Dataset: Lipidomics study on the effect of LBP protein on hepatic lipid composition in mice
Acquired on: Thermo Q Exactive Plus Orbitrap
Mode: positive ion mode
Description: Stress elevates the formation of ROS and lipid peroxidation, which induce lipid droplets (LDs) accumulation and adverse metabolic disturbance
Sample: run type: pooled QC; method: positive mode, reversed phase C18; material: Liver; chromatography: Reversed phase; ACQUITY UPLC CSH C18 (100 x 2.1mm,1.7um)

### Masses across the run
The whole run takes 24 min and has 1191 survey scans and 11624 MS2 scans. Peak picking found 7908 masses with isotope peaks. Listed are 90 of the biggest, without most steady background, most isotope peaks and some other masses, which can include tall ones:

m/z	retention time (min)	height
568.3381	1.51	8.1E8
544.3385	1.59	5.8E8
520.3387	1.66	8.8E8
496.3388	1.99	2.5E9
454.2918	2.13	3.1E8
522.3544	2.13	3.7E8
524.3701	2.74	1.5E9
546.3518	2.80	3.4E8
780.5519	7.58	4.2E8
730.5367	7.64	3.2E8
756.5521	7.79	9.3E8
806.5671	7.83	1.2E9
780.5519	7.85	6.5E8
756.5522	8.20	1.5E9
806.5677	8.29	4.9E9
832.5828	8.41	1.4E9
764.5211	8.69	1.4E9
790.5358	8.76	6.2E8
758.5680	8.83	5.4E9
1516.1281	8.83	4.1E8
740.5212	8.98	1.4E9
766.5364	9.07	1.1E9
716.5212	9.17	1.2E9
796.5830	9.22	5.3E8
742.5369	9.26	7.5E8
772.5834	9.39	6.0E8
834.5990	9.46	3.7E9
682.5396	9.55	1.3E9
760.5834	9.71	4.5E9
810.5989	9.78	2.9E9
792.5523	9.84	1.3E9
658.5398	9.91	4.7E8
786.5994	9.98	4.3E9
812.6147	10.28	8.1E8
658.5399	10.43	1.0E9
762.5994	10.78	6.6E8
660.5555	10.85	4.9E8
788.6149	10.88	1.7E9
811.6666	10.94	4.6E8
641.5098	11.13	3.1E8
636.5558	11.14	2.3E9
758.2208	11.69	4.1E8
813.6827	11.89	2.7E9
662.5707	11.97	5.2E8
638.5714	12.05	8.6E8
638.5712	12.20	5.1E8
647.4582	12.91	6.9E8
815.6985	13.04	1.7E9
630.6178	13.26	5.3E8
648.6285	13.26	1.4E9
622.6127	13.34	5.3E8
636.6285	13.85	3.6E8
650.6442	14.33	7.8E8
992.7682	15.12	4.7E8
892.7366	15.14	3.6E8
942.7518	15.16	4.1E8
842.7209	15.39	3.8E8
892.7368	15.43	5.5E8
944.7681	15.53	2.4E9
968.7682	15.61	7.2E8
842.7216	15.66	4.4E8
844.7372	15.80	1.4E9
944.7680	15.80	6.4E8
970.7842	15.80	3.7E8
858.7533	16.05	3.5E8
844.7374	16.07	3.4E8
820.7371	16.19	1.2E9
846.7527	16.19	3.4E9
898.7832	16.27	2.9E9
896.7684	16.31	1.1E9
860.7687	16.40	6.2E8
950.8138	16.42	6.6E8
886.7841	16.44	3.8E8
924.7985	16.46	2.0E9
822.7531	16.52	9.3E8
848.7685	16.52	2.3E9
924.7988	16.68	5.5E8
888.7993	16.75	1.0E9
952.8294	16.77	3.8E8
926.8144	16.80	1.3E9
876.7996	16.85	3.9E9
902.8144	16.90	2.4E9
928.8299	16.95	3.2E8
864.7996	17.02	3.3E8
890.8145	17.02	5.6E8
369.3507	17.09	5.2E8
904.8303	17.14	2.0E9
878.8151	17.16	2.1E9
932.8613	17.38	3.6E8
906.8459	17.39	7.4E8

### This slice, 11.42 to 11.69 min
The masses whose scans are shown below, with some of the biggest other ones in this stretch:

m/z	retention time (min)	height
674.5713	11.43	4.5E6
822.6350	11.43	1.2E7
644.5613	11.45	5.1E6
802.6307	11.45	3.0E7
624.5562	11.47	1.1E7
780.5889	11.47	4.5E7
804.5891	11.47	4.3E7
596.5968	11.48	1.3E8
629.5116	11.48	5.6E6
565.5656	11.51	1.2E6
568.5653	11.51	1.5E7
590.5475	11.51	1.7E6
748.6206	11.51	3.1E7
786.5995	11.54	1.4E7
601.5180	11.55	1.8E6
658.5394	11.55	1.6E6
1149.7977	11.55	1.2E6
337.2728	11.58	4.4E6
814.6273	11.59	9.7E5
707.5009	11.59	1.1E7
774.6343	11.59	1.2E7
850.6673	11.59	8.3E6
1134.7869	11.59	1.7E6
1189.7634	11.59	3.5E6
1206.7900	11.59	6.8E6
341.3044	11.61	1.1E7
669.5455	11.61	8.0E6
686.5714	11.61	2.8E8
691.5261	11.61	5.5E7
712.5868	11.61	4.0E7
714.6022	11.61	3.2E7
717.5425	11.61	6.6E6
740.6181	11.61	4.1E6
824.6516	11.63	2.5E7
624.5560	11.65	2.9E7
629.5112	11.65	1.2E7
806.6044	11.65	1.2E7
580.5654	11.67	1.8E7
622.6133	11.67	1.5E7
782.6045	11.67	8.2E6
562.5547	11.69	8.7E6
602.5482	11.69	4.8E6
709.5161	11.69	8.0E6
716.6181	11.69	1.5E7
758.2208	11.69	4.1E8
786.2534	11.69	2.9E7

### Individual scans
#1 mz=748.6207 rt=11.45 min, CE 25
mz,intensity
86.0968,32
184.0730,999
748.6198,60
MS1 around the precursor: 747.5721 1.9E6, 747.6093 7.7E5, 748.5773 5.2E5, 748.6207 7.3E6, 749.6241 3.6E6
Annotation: C42H87NO7P+; most likely C42H86NO7P as [M+H]+. No structure assigned. Confidence 1.00. Class: Glycerophospholipids.
Annotated peaks:
  748.6198 C42H87NO7P+ (precursor)
  184.0730 C5H15NO4P+

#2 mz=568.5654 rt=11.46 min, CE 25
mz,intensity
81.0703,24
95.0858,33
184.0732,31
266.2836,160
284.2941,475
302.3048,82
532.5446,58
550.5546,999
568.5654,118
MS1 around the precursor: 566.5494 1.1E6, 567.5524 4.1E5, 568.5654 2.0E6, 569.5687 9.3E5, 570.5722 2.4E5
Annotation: C36H73NO3, seen as [M+H]+: Cer 36:0;O2. (ceramide).
Annotated peaks:
  568.5654 C36H74NO3+ (precursor)
  550.5546 C36H72NO2+ (H2O lost)
  532.5446 C36H70NO+ (2 H2O lost)
  302.3048 C18H40NO2+
  95.0858 C7H11+

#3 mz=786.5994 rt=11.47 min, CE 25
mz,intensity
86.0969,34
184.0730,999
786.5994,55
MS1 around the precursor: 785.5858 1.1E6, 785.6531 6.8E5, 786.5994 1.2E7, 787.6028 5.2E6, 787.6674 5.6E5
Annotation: Composition C44H85NO8P+; not identified further. Confidence 1.00. Class: Glycerophospholipids.
Annotated peaks:
  786.5994 C44H85NO8P+ (precursor)
  184.0730 C5H15NO4P+

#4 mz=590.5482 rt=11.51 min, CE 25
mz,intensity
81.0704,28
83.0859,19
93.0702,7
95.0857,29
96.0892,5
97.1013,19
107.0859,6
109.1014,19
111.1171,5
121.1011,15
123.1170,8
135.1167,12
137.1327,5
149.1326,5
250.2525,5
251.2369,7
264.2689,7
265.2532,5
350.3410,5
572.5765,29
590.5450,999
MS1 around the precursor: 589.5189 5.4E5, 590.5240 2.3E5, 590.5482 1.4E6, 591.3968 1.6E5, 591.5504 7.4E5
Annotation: Elutes with scan 2, and together they fit one molecule, C36H73NO3, as [M+H]+ there and [M+Na]+ here. Without that clue: By mass alone: 149.1326 C11H17+, 137.1327 C10H17+, 135.1167 C10H15+, 123.1170 C9H15+, 121.1011 C9H13+, 111.1171 C8H15+, 109.1014 C8H13+, 107.0859 C8H11+, 97.1013 C7H13+, 95.0857 C7H11+, 93.0702 C7H9+, 83.0859 C6H11+, 81.0704 C6H9+. No confident formula. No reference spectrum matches.

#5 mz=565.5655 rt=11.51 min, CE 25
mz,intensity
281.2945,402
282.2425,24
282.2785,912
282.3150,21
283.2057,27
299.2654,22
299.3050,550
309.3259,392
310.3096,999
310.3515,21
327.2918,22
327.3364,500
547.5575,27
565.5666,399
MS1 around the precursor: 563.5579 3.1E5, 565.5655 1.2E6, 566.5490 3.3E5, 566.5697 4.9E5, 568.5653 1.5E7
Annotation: Composition C36H73N2O2+; not identified further. Confidence 1.00. Class: Fatty Acyls.
Annotated peaks:
  565.5666 C36H73N2O2+ (precursor)
  327.3364 C20H43N2O+
  309.3259 C20H41N2+
  299.3050 C18H39N2O+
  282.2785 C18H36NO+
  281.2945 C18H37N2+

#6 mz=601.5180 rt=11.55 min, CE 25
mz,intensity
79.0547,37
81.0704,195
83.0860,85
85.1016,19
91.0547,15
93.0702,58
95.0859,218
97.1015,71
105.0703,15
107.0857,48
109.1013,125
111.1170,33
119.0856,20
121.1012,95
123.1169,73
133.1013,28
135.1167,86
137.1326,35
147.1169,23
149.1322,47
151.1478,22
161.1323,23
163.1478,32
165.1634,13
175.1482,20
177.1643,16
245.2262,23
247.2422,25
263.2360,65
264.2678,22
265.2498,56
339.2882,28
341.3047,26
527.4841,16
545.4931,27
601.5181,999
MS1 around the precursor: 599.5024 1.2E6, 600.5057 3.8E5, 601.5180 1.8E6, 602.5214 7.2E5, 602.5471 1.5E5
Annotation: C39H69O4+; most likely C39H70O5 as [M+H-H2O]+. No structure assigned. Confidence 0.95. Class: Glycerolipids.
Annotated peaks:
  601.5181 C39H69O4+ (precursor)
  545.4931 C36H65O3+ (C3H4O lost)
  527.4841 C36H63O2+ (C3H6O2 lost)
  341.3047 C21H41O3+
  247.2422 C18H31+
  245.2262 C18H29+
  177.1643 C13H21+
  175.1482 C13H19+
  165.1634 C12H21+
  163.1478 C12H19+
  161.1323 C12H17+
  151.1478 C11H19+
  149.1322 C11H17+
  147.1169 C11H15+
  137.1326 C10H17+
  135.1167 C10H15+
  133.1013 C10H13+
  123.1169 C9H15+
  121.1012 C9H13+
  119.0856 C9H11+
  111.1170 C8H15+
  109.1013 C8H13+
  107.0857 C8H11+
  105.0703 C8H9+
  97.1015 C7H13+
  95.0859 C7H11+
  93.0702 C7H9+
  91.0547 C7H7+
  85.1016 C6H13+
  83.0860 C6H11+
  81.0704 C6H9+
  79.0547 C6H7+

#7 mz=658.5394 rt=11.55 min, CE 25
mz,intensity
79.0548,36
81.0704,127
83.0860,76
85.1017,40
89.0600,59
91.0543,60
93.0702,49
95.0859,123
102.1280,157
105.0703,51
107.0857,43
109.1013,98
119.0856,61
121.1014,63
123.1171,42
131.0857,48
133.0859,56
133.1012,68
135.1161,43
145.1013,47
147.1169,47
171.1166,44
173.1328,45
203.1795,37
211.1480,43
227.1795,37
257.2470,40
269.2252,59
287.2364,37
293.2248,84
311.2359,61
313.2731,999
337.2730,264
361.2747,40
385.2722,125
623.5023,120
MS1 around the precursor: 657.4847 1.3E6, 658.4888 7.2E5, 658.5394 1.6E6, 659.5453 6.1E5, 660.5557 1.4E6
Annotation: Ion formula probably C41H72NO5+.
Annotated peaks:
  623.5023 C41H67O4+ (H2O + NH3 lost)
  337.2730 C21H37O3+
  313.2731 C19H37O3+
  257.2470 C16H33O2+
  211.1480 C16H19+
  173.1328 C13H17+
  171.1166 C13H15+
  147.1169 C11H15+
  145.1013 C11H13+
  135.1161 C10H15+
  133.1012 C10H13+
  131.0857 C10H11+
  123.1171 C9H15+
  121.1014 C9H13+
  119.0856 C9H11+
  109.1013 C8H13+
  107.0857 C8H11+
  105.0703 C8H9+
  95.0859 C7H11+
  93.0702 C7H9+
  91.0543 C7H7+
  85.1017 C6H13+
  83.0860 C6H11+
  81.0704 C6H9+

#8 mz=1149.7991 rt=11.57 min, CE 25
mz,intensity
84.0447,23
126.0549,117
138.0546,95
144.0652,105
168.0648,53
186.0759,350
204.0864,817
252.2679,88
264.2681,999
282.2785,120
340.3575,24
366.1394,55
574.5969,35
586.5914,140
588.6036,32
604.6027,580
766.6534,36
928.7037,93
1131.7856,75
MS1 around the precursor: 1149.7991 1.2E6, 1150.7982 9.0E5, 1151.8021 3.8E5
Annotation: C60H113N2O18+; most likely C60H112N2O18 as [M+H]+. No structure assigned. Confidence 0.88.
Annotated peaks:
  1131.7856 C60H111N2O17+ (H2O lost)
  366.1394 C14H24NO10+
  282.2785 C18H36NO+
  264.2681 C18H34N+
  204.0864 C8H14NO5+
  186.0759 C8H12NO4+
  144.0652 C6H10NO3+
  138.0546 C7H8NO2+
  126.0549 C6H8NO2+
Ranked candidates for C60H112N2O18 [M+H]+:
  GA2 d18:1/22:0, CCCCCCCCCCCCCC=CC(O)C(COC1OC(CO)C(OC2OC(CO)C(OC3OC(CO)C(O)C(O)C3NC(C)=O)C(O)C2O)C(O)C1O)NC(=O)CCCCCCCCCCCCCCCCCCCCC: 0.15
  CCCCCCCCCCCCCC=CC(O)C(COC1OC(CO)C(OC2OC(CO)C(O)C(OC3OC(CO)C(O)C(O)C3NC(C)=O)C2O)C(O)C1O)NC(=O)CCCCCCCCCCCCCCCCCCCCC: 0.10
  something else: 0.75

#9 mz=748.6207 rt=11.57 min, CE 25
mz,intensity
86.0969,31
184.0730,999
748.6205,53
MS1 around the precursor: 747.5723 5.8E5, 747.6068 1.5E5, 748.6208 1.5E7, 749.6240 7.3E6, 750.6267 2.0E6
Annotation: C42H87NO7P+; most likely C42H86NO7P as [M+H]+. No structure assigned. Confidence 1.00. Class: Glycerophospholipids.
Annotated peaks:
  748.6205 C42H87NO7P+ (precursor)
  184.0730 C5H15NO4P+

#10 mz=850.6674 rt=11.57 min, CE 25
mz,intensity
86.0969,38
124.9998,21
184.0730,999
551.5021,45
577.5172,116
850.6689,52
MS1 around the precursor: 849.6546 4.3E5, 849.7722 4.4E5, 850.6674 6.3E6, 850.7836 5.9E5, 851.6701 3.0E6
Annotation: ether phosphatidylcholine; PC O-42:5; C50H92NO7P; [M+H]+.
Annotated peaks:
  850.6689 C50H93NO7P+ (precursor)
  551.5021 C35H67O4+
  184.0730 C5H15NO4P+

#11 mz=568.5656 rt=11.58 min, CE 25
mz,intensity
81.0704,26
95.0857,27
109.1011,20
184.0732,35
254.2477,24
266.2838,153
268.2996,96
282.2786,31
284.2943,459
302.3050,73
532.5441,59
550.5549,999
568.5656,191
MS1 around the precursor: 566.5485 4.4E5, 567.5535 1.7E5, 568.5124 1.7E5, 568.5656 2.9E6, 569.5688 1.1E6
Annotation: Cer 36:0;O2, C36H73NO3, [M+H]+ (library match). Sum composition; the individual chains are not resolved.
Annotated peaks:
  568.5656 C36H74NO3+ (precursor)
  550.5549 C36H72NO2+ (H2O lost)
  532.5441 C36H70NO+ (2 H2O lost)
  302.3050 C18H40NO2+
  284.2943 C18H38NO+
  266.2838 C18H36N+
  109.1011 C8H13+
  95.0857 C7H11+

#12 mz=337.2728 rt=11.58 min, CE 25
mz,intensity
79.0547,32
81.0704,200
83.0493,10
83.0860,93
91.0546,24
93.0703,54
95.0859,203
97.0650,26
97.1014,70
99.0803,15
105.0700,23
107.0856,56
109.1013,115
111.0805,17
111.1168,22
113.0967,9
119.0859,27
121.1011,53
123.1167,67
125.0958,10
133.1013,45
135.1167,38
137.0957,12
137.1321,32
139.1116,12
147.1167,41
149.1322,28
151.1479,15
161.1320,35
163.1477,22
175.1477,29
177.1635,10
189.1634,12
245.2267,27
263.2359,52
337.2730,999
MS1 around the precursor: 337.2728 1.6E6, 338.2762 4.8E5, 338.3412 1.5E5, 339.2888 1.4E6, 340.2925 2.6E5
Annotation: Composition C21H37O3+; not identified further. Possibly formed in the source. Confidence 1.00.
Annotated peaks:
  337.2730 C21H37O3+ (precursor)
  245.2267 C18H29+ (C3H8O3 lost)
  189.1634 C14H21+
  177.1635 C13H21+
  175.1477 C13H19+
  163.1477 C12H19+
  161.1320 C12H17+
  151.1479 C11H19+
  149.1322 C11H17+
  147.1167 C11H15+
  139.1116 C9H15O+
  137.1321 C10H17+
  137.0957 C9H13O+
  135.1167 C10H15+
  133.1013 C10H13+
  125.0958 C8H13O+
  123.1167 C9H15+
  121.1011 C9H13+
  119.0859 C9H11+
  113.0967 C7H13O+
  111.1168 C8H15+
  111.0805 C7H11O+
  109.1013 C8H13+
  107.0856 C8H11+
  105.0700 C8H9+
  99.0803 C6H11O+
  97.1014 C7H13+
  97.0650 C6H9O+
  95.0859 C7H11+
  93.0703 C7H9+
  91.0546 C7H7+
  83.0860 C6H11+
  83.0493 C5H7O+
  81.0704 C6H9+
  79.0547 C6H7+

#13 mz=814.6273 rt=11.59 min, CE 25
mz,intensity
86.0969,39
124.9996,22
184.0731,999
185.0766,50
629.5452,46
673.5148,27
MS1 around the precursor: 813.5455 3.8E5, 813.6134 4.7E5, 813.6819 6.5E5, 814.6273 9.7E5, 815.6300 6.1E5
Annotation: Fragments are those of a phosphatidylcholine. Mass fits PC 38:2, C46H88NO8P, as [M+H]+.
Annotated peaks:
  184.0731 C5H15NO4P+

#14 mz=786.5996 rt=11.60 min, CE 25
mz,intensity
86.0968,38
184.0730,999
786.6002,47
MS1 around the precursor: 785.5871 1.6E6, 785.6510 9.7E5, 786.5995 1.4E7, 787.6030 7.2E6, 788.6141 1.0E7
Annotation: Composition C44H85NO8P+; not identified further. Confidence 1.00. Class: Glycerophospholipids.
Annotated peaks:
  786.6002 C44H85NO8P+ (precursor)
  184.0730 C5H15NO4P+

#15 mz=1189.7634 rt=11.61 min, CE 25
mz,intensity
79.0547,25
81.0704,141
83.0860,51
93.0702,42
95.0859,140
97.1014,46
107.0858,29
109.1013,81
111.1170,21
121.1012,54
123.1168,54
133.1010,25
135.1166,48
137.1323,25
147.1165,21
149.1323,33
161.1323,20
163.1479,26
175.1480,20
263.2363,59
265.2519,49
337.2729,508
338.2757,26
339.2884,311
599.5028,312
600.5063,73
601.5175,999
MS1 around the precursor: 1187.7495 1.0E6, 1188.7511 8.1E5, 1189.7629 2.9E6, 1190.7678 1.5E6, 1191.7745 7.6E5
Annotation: Ion formula probably C63H115O16P2+. Some main peaks are unassigned, so the spectrum may be mixed.

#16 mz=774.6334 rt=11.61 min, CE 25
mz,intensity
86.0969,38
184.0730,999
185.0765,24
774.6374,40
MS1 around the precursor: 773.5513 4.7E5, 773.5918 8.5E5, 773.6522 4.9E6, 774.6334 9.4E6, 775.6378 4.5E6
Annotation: Lipid PC O-36:1 (C44H88NO7P, [M+H]+); chains and positions are not fixed. This scan alone may not settle the call. Confidence 0.91.
Annotated peaks:
  774.6374 C44H89NO7P+ (precursor)
  184.0730 C5H15NO4P+

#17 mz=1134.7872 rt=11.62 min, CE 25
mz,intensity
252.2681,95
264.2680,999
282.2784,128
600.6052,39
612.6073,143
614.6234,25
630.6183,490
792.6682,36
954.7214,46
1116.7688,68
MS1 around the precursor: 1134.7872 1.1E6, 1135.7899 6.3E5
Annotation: C60H112NO18+; most likely C60H111NO18 as [M+H]+. No structure assigned. Confidence 0.97. Class: Sphingolipids.
Annotated peaks:
  630.6183 C42H80NO2+
  264.2680 C18H34N+
  252.2681 C17H34N+

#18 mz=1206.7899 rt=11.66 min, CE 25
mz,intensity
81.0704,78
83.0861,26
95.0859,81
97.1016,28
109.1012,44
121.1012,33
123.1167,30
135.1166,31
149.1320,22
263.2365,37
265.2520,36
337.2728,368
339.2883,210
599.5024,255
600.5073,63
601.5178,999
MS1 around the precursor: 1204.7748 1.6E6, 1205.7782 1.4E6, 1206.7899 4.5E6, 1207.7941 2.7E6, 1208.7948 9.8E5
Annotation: Ion formula probably C63H118NO16P2+. Some main peaks are unassigned, so the spectrum may be mixed.

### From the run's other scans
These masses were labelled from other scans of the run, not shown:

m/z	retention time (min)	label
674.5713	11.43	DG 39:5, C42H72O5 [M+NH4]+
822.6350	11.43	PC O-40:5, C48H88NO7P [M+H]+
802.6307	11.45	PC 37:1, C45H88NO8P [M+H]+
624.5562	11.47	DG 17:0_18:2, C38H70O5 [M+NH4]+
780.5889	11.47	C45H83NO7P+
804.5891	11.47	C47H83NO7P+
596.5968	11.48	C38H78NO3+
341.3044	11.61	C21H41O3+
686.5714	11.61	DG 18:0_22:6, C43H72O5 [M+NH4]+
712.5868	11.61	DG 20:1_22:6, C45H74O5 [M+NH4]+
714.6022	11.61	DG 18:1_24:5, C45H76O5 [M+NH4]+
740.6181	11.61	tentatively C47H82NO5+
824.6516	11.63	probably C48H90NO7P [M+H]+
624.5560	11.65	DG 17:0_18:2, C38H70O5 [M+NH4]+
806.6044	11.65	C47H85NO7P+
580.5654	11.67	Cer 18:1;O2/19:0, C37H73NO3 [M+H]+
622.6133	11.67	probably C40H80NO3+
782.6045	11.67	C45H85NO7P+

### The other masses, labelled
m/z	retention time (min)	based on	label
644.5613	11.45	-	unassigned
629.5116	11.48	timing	probably [M+Na]+ of the molecule that gives 624.5562 (DG 17:0_18:2)
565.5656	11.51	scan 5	C36H73N2O2+
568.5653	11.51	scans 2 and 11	putatively Cer 36:0;O2, C36H73NO3 [M+H]+
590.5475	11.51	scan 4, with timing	probably [M+Na]+ of the molecule that gives 568.5653 (putatively Cer 36:0;O2)
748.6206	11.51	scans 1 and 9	probably C42H86NO7P [M+H]+
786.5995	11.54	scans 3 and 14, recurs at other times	C44H85NO8P+ (perhaps background, or a peak's tail)
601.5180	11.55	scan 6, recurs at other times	probably C39H70O5 [M+H-H2O]+ (perhaps background, or a peak's tail)
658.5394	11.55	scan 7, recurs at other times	tentatively C41H72NO5+ (perhaps background, or a peak's tail)
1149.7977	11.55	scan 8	probably C60H112N2O18 [M+H]+
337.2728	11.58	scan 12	C21H37O3+
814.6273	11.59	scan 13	PC 38:2, C46H88NO8P [M+H]+
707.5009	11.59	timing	probably [M+K]+ of the molecule that gives 686.5714 (DG 18:0_22:6)
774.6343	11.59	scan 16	likely PC O-36:1, C44H88NO7P [M+H]+
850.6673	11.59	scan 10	PC O-42:5, C50H92NO7P [M+H]+
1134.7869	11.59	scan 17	probably C60H111NO18 [M+H]+
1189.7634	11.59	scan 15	tentatively C63H115O16P2+ (the spectrum may be mixed)
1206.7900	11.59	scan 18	tentatively C63H118NO16P2+ (the spectrum may be mixed)
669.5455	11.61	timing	probably [M+H]+ of the molecule that gives 686.5714 (DG 18:0_22:6)
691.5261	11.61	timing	probably [M+Na]+ of the molecule that gives 686.5714 (DG 18:0_22:6)
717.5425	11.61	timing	probably [M+Na]+ of the molecule that gives 712.5868 (DG 20:1_22:6)
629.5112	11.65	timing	probably [M+Na]+ of the molecule that gives 624.5560 (DG 17:0_18:2)
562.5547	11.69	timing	probably [M+H-H2O]+ of the molecule that gives 580.5654 (Cer 18:1;O2/19:0)
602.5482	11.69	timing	probably [M+Na]+ of the molecule that gives 580.5654 (Cer 18:1;O2/19:0)
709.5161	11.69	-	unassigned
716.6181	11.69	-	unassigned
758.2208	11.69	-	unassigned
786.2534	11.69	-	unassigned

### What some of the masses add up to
- At 11.47 min, 2 masses probably come from one molecule, DG 17:0_18:2 (C38H70O5): 624.5562 [M+NH4]+ and 629.5116 [M+Na]+.
- At 11.51 min, 2 masses probably come from one molecule, putatively Cer 36:0;O2 (C36H73NO3): 568.5653 [M+H]+ and 590.5475 [M+Na]+.
- At 11.61 min, 4 masses probably come from one molecule, DG 18:0_22:6 (C43H72O5): 686.5714 [M+NH4]+, 669.5455 [M+H]+, 691.5261 [M+Na]+ and 707.5009 [M+K]+.
- At 11.61 min, 2 masses probably come from one molecule, DG 20:1_22:6 (C45H74O5): 712.5868 [M+NH4]+ and 717.5425 [M+Na]+.
- At 11.65 min, 2 masses probably come from one molecule, DG 17:0_18:2 (C38H70O5): 624.5560 [M+NH4]+ and 629.5112 [M+Na]+.
- At 11.67 min, 3 masses probably come from one molecule, Cer 18:1;O2/19:0 (C37H73NO3): 580.5654 [M+H]+, 602.5482 [M+Na]+ and 562.5547 [M+H-H2O]+.